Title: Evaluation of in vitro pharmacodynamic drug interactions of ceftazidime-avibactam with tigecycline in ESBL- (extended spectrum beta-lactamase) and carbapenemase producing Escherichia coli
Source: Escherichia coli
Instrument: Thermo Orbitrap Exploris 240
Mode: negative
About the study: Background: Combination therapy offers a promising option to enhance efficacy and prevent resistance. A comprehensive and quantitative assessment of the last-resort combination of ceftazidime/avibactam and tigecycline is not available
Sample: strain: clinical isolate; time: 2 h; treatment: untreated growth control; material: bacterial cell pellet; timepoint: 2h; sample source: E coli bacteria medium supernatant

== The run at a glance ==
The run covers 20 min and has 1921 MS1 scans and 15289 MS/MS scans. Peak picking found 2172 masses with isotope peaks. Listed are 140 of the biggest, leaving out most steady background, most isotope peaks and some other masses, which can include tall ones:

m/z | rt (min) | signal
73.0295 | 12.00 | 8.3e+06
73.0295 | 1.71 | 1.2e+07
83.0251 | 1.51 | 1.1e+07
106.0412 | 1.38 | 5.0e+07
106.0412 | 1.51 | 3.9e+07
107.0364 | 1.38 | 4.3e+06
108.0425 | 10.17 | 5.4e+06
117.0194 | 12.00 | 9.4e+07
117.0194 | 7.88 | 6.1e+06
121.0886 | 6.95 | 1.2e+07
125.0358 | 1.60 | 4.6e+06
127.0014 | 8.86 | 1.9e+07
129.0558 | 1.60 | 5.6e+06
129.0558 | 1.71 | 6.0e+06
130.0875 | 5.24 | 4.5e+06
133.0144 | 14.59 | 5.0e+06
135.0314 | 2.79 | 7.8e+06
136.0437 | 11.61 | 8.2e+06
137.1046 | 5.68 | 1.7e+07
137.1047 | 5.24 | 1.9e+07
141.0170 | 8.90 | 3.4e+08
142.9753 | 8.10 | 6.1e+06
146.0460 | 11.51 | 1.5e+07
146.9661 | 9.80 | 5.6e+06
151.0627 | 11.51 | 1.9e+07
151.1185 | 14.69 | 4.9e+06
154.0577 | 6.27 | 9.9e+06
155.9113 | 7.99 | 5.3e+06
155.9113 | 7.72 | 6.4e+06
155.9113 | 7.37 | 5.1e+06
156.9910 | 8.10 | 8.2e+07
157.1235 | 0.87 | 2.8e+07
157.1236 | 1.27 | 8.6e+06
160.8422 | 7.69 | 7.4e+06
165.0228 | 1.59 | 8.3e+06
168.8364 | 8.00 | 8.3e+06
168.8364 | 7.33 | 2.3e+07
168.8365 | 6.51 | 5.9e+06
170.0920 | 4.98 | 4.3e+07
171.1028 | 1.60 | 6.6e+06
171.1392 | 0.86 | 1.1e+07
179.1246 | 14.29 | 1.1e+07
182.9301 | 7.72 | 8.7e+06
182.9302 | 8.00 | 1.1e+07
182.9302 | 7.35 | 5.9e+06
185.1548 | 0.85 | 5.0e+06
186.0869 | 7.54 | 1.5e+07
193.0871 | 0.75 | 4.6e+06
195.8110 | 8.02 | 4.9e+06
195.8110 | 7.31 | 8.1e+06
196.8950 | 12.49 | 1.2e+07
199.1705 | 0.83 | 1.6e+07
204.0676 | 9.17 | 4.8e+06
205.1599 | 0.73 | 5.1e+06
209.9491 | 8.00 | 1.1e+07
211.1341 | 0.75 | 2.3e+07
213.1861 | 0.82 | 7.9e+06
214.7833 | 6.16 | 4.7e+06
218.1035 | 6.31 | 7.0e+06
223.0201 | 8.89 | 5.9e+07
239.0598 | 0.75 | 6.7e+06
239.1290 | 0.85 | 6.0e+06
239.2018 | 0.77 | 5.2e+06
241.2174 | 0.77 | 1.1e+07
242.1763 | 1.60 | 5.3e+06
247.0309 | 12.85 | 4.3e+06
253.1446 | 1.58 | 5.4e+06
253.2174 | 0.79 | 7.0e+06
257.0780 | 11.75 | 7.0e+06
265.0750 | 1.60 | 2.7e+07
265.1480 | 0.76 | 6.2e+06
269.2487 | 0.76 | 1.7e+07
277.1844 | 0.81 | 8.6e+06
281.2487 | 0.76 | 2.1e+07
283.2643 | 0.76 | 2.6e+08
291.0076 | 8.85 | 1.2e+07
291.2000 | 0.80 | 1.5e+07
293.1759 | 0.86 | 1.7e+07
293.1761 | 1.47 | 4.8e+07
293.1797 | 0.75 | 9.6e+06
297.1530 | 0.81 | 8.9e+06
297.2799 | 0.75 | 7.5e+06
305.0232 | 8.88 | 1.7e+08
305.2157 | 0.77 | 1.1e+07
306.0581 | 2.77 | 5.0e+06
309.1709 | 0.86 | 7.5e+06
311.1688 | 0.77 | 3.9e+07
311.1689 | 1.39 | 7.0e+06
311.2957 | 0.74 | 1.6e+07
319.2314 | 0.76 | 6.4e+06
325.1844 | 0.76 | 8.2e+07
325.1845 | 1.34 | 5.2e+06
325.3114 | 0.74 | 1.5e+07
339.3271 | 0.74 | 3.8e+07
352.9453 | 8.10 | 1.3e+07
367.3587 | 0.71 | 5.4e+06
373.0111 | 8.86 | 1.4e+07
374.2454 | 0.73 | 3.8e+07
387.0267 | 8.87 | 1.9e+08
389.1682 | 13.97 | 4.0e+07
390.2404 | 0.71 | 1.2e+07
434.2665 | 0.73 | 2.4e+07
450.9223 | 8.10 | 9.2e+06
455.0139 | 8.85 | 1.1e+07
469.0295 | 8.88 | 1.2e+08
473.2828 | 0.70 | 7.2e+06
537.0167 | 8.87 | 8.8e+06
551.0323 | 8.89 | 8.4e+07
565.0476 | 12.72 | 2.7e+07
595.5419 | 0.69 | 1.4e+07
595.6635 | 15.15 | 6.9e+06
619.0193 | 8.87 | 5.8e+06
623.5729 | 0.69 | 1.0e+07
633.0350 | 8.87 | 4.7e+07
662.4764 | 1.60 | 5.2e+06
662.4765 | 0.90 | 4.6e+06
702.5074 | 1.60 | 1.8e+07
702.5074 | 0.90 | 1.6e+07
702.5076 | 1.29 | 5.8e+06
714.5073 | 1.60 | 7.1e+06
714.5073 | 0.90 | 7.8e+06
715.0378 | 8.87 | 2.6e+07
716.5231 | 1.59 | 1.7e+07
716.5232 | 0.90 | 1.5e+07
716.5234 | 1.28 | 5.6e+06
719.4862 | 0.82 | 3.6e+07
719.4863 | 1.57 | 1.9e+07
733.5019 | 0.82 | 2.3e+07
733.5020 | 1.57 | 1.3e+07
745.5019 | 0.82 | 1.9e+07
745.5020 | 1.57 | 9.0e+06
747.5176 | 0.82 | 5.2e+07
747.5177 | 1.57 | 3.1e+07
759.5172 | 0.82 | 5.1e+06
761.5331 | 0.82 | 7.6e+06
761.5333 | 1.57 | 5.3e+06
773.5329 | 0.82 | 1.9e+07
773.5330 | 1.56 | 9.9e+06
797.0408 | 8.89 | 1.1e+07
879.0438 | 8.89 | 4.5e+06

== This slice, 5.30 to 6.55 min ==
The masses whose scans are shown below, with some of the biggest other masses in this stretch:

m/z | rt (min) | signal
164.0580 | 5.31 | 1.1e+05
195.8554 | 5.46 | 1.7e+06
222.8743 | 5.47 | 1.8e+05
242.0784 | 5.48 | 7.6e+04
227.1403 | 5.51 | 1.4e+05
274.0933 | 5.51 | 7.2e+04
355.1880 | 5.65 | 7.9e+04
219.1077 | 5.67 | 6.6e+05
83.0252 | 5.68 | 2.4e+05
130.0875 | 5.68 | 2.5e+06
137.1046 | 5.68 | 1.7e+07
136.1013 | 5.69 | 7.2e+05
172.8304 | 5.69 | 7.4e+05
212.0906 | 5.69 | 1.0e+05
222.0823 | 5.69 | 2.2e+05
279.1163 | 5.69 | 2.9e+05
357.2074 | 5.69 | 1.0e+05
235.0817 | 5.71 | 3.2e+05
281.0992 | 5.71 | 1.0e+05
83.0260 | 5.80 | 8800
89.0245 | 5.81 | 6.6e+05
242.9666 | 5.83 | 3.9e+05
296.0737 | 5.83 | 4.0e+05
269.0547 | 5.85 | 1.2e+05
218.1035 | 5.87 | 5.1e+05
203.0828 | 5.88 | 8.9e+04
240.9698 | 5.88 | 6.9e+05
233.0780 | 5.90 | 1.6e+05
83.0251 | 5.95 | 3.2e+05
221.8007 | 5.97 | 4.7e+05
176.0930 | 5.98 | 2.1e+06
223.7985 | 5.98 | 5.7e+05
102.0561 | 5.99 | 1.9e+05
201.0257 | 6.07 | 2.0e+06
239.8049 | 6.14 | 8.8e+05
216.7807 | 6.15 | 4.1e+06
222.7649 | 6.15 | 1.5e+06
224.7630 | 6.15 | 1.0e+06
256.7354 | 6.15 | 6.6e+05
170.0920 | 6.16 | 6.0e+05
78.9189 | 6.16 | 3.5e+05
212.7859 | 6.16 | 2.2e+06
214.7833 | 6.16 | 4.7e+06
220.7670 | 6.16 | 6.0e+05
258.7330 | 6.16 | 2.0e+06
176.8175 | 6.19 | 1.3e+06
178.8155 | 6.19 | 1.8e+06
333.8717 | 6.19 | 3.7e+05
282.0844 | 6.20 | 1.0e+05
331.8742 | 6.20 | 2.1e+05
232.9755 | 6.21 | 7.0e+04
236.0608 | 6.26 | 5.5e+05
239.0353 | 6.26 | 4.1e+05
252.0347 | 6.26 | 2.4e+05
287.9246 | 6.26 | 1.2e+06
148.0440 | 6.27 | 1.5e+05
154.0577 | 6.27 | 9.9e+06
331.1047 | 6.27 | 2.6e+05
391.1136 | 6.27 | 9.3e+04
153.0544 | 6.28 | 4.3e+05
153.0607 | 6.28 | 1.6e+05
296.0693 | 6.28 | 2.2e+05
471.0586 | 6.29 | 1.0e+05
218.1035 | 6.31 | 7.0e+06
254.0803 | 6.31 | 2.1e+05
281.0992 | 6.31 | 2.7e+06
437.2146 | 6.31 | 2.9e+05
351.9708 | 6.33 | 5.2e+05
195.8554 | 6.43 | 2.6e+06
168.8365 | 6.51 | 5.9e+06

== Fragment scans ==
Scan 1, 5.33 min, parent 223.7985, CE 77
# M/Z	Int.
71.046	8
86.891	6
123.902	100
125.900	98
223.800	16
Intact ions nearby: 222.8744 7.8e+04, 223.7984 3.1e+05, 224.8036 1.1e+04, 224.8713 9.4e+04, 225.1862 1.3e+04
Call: Likely inorganic or metal-containing ion. This scan alone may not settle the call. (p = 0.78)

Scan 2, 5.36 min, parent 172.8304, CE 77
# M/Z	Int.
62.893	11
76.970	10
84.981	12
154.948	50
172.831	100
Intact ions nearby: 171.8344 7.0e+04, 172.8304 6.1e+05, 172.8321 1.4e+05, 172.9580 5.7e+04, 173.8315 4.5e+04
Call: Likely inorganic or metal-containing ion. (p = 0.65)

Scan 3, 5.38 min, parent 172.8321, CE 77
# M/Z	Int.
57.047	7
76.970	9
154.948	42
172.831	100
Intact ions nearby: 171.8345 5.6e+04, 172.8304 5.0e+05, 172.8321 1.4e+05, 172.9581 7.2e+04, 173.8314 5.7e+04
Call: Likely inorganic or metal-containing ion. This scan alone may not settle the call. (p = 0.78)

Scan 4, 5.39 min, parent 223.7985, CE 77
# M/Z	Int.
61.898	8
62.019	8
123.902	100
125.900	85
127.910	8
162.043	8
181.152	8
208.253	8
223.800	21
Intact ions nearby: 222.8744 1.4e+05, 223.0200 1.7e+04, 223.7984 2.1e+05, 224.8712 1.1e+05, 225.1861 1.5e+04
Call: Likely inorganic or metal-containing ion. (p = 0.65)

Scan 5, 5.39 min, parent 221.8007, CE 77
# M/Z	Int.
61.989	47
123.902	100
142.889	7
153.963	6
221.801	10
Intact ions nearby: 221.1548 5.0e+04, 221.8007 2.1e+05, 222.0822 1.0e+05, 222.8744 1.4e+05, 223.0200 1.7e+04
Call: Likely inorganic or metal-containing ion. (p = 0.65)

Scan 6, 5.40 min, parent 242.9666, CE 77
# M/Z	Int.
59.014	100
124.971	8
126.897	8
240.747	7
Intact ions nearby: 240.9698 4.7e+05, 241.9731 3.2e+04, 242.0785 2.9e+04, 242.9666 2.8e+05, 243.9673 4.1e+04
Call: Best ion formula, uncertain: C9H8BrO3-. This scan alone may not settle the call. (p = 0.70).
Ranked candidates for C9H9BrO3 [M-H]-: (3-bromo-4-hydroxyphenyl)methyl acetate, CC(=O)OCc1ccc(O)c(Br)c1: 0.14; none of these: 0.86

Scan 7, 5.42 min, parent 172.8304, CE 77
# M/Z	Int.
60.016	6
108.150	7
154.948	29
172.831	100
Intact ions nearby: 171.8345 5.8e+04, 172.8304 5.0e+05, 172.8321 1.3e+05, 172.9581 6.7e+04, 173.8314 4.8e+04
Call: Likely inorganic or metal-containing ion. This scan alone may not settle the call. (p = 0.78)

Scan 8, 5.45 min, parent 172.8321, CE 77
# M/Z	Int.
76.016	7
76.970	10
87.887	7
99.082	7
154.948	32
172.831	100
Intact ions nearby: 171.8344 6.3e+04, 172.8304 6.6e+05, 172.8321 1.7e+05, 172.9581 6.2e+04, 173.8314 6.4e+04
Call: Likely inorganic or metal-containing ion. (p = 0.65)

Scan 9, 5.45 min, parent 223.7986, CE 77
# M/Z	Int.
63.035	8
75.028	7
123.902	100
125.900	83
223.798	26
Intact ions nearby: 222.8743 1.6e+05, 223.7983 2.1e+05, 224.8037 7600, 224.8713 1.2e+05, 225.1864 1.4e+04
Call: Likely inorganic or metal-containing ion. This scan alone may not settle the call. (p = 0.78)

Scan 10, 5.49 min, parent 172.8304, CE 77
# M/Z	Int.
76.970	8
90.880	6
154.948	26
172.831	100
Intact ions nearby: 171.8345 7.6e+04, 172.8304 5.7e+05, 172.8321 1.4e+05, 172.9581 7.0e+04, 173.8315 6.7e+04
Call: Likely inorganic or metal-containing ion. (p = 0.80)

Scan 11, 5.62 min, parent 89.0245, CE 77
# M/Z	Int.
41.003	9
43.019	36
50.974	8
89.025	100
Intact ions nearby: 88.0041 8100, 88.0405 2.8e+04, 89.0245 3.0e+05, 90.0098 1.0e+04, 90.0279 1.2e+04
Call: Fragments: 43.019 C2H3O-, 41.003 C2HO-. Composition C3H5O3-; not identified further. (p = 1.00)

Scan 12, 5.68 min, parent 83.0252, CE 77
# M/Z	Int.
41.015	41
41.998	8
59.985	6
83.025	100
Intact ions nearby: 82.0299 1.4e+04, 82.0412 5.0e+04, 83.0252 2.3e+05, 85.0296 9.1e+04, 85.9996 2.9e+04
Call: Composition C3H3N2O-; not identified further. (p = 1.00).
Ranked candidates for C3H4N2O [M-H]-: 1,3-Dihydroimidazol-2-one, O=c1[nH]cc[nH]1: 0.28; 4H-1,3-oxazol-5-imine, N=C1CN=CO1: 0.06; Cyanoacetamide, N#CCC(N)=O: 0.05; none of these: 0.61

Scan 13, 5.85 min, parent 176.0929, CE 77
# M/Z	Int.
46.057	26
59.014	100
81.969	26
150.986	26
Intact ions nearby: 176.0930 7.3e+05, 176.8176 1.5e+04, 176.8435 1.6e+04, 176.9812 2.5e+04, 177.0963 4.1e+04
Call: Composition C7H14NO4-; not identified further. (p = 0.98)

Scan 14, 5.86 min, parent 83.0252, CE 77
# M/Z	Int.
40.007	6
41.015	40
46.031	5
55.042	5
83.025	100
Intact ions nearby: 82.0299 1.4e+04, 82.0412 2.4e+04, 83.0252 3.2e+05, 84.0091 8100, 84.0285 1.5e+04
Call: Composition C3H3N2O-; not identified further. (p = 1.00).
Ranked candidates for C3H4N2O [M-H]-: 1,3-Dihydroimidazol-2-one, O=c1[nH]cc[nH]1: 0.28; Cyanoacetamide, N#CCC(N)=O: 0.06; 1,3-diiminopropan-2-one, N=CC(=O)C=N: 0.04; none of these: 0.62

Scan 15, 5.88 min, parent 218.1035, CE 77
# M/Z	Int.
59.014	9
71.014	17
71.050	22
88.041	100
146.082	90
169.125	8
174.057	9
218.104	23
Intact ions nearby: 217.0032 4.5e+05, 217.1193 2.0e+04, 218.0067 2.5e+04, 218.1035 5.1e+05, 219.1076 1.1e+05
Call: Peaks explained: 146.082 C6H12NO3-, 88.041 C3H6NO2-, 71.050 C4H7O-. C9H17NO5, seen as [M-H]-. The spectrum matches pantothenic acid, C(C)(C)(CO)C(O)C(=O)NCCC(=O)O (MSI level 2). Stereochemistry is not determined. (Organic oxygen compounds / Organooxygen compounds)

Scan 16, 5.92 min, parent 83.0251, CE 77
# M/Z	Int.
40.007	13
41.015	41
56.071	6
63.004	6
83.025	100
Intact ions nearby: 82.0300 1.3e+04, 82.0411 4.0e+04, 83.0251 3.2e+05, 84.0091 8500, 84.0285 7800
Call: Composition C3H3N2O-; not identified further. (p = 1.00).
Ranked candidates for C3H4N2O [M-H]-: 1,3-Dihydroimidazol-2-one, O=c1[nH]cc[nH]1: 0.28; 4H-1,3-oxazol-5-imine, N=C1CN=CO1: 0.05; Cyanoacetamide, N#CCC(N)=O: 0.03; none of these: 0.64

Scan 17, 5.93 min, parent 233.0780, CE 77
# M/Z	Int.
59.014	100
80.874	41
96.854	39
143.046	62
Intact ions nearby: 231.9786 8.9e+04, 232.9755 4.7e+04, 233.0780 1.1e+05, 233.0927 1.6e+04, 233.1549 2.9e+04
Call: Assigned ions: 143.046 C5H7N2O3-, 59.014 C2H3O2-. Composition C8H13N2O6-; not identified further. (p = 0.93)

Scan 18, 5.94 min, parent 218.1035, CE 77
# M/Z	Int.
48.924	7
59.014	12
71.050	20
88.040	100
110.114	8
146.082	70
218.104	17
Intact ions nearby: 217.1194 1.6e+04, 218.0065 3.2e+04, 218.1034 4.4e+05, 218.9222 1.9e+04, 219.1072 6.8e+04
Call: Fragments: 146.082 C6H12NO3-, 88.040 C3H6NO2-, 71.050 C4H7O-. C9H17NO5, seen as [M-H]-; assigned to pantothenic acid, CC(C)(CO)C(O)C(=O)NCCC(=O)O. (p = 0.95). Class: Organooxygen compounds.
Ranked candidates for C9H17NO5 [M-H]-: pantothenic acid, CC(C)(CO)C(O)C(=O)NCCC(=O)O: 0.95; none of these: 0.05

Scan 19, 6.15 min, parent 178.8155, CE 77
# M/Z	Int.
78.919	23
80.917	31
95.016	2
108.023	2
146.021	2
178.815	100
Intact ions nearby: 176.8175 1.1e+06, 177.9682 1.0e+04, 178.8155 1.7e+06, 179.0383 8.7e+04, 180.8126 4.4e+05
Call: Likely inorganic or metal-containing ion. (p = 0.65)

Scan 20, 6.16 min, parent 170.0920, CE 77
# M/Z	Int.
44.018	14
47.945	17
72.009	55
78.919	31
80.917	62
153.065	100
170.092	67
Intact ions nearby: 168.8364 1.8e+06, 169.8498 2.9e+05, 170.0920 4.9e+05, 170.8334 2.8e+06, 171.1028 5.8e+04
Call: Neutral losses: NH3 to 153.065.

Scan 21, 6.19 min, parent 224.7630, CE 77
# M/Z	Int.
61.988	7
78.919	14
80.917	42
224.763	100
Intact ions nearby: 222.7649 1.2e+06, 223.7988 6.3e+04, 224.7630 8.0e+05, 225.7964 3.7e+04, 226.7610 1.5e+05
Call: Likely inorganic or metal-containing ion. (p = 0.80)

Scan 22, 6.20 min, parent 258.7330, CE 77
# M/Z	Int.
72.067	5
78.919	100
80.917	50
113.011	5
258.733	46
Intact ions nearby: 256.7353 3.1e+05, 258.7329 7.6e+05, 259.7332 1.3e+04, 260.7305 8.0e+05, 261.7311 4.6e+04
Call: Likely inorganic or metal-containing ion. This scan alone may not settle the call. (p = 0.78)

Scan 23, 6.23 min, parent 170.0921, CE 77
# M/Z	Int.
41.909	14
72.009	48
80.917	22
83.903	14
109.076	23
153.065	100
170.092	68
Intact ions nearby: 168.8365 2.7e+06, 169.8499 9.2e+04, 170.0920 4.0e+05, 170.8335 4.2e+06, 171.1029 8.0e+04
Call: Neutral losses: NH3 to 153.065.

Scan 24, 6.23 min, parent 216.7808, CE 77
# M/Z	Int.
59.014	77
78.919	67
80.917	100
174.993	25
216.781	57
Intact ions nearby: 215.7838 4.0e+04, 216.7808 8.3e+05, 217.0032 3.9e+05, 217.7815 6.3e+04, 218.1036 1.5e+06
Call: Likely inorganic or metal-containing ion. (p = 0.80)

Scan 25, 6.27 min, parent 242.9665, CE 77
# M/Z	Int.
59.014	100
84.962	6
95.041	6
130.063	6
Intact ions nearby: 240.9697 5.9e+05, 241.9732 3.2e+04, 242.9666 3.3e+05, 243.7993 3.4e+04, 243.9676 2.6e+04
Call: Best ion formula, uncertain: C9H8BrO3-. (p = 0.62).
Ranked candidates for C9H9BrO3 [M-H]-: (3-bromo-4-hydroxyphenyl)methyl acetate, CC(=O)OCc1ccc(O)c(Br)c1: 0.20; none of these: 0.80

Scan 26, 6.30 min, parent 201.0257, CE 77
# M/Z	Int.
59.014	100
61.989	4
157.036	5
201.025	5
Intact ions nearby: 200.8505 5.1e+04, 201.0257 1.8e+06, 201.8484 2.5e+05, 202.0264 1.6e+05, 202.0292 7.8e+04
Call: Formula candidates: C5H13O4S2- 0.18.

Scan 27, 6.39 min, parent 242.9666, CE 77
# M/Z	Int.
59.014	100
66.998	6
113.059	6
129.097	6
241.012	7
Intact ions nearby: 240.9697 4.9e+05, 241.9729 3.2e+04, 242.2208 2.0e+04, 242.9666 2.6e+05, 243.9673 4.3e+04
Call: Best ion formula, uncertain: C9H8BrO3-. (p = 0.52).
Ranked candidates for C9H9BrO3 [M-H]-: (3-bromo-4-hydroxyphenyl)methyl acetate, CC(=O)OCc1ccc(O)c(Br)c1: 0.14; none of these: 0.86

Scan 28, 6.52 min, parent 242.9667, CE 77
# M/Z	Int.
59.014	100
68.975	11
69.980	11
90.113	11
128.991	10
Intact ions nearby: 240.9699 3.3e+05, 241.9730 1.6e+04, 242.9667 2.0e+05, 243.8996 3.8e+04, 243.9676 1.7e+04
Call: Best ion formula, uncertain: C9H8BrO3-. This scan alone may not settle the call. (p = 0.70)

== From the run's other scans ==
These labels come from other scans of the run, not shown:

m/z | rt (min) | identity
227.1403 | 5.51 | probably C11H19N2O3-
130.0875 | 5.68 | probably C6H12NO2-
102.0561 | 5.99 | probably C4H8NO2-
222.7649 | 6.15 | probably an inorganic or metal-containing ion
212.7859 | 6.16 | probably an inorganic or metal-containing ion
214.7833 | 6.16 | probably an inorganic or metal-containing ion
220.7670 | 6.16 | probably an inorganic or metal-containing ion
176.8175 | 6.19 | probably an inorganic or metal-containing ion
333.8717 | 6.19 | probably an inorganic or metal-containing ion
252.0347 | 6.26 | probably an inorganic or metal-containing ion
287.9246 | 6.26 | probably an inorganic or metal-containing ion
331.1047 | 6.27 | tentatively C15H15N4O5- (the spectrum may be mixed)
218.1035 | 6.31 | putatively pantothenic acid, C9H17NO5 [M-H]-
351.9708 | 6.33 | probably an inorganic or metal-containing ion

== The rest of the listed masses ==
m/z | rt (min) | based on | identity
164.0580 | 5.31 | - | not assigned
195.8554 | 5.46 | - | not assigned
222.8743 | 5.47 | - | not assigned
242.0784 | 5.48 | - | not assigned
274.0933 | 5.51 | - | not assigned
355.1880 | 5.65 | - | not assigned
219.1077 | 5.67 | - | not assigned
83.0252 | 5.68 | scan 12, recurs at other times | C3H3N2O- (perhaps background, or a peak's tail)
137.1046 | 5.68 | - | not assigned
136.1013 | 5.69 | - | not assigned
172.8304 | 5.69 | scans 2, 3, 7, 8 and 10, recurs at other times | probably an inorganic or metal-containing ion (perhaps background, or a peak's tail)
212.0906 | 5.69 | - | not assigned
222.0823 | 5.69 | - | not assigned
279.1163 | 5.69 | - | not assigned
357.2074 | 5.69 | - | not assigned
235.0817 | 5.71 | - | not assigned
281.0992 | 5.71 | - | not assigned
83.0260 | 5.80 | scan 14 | C3H3N2O-
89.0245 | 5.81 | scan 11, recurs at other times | C3H5O3- (perhaps background, or a peak's tail)
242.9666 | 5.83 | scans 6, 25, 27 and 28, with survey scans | probably an isotope peak of 240.9698, and not the ion that its scan alone suggests
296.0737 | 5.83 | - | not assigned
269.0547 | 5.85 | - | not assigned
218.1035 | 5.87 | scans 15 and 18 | putatively pantothenic acid, C9H17NO5 [M-H]-
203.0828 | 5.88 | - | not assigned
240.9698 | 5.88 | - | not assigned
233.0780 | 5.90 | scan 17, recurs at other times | C8H13N2O6- (perhaps background, or a peak's tail)
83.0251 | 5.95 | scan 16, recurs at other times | C3H3N2O- (perhaps background, or a peak's tail)
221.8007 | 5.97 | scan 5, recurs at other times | probably an inorganic or metal-containing ion (perhaps background, or a peak's tail)
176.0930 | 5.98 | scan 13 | C7H14NO4-
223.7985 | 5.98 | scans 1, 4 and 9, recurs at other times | probably an inorganic or metal-containing ion (perhaps background, or a peak's tail)
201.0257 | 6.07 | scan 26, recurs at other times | not assigned (perhaps background, or a peak's tail)
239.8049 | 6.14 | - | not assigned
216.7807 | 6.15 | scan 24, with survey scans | probably an isotope peak of 214.7833
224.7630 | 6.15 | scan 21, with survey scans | probably an isotope peak of 222.7649
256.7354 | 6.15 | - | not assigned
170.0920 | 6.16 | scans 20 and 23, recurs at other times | not assigned (perhaps background, or a peak's tail)
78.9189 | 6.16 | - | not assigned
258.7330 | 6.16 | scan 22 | probably an inorganic or metal-containing ion
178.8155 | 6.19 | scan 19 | probably an inorganic or metal-containing ion
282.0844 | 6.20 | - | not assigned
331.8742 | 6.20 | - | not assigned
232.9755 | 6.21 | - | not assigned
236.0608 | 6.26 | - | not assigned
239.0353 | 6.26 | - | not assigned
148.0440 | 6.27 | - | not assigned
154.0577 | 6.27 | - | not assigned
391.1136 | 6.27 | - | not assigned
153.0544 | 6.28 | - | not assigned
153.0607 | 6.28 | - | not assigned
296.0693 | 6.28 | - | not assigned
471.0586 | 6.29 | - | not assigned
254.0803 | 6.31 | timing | probably [M+Cl]- of the molecule that gives 218.1035 (putatively pantothenic acid)
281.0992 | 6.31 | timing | probably [M+NO3]- of the molecule that gives 218.1035 (putatively pantothenic acid)
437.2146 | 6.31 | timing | probably [2M-H]- of the molecule that gives 218.1035 (putatively pantothenic acid)
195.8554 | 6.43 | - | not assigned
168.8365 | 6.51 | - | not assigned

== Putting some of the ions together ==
- At 6.31 min, 4 masses probably come from one molecule, putatively pantothenic acid (C9H17NO5): 218.1035 [M-H]-, 254.0803 [M+Cl]-, 281.0992 [M+NO3]- and 437.2146 [2M-H]-.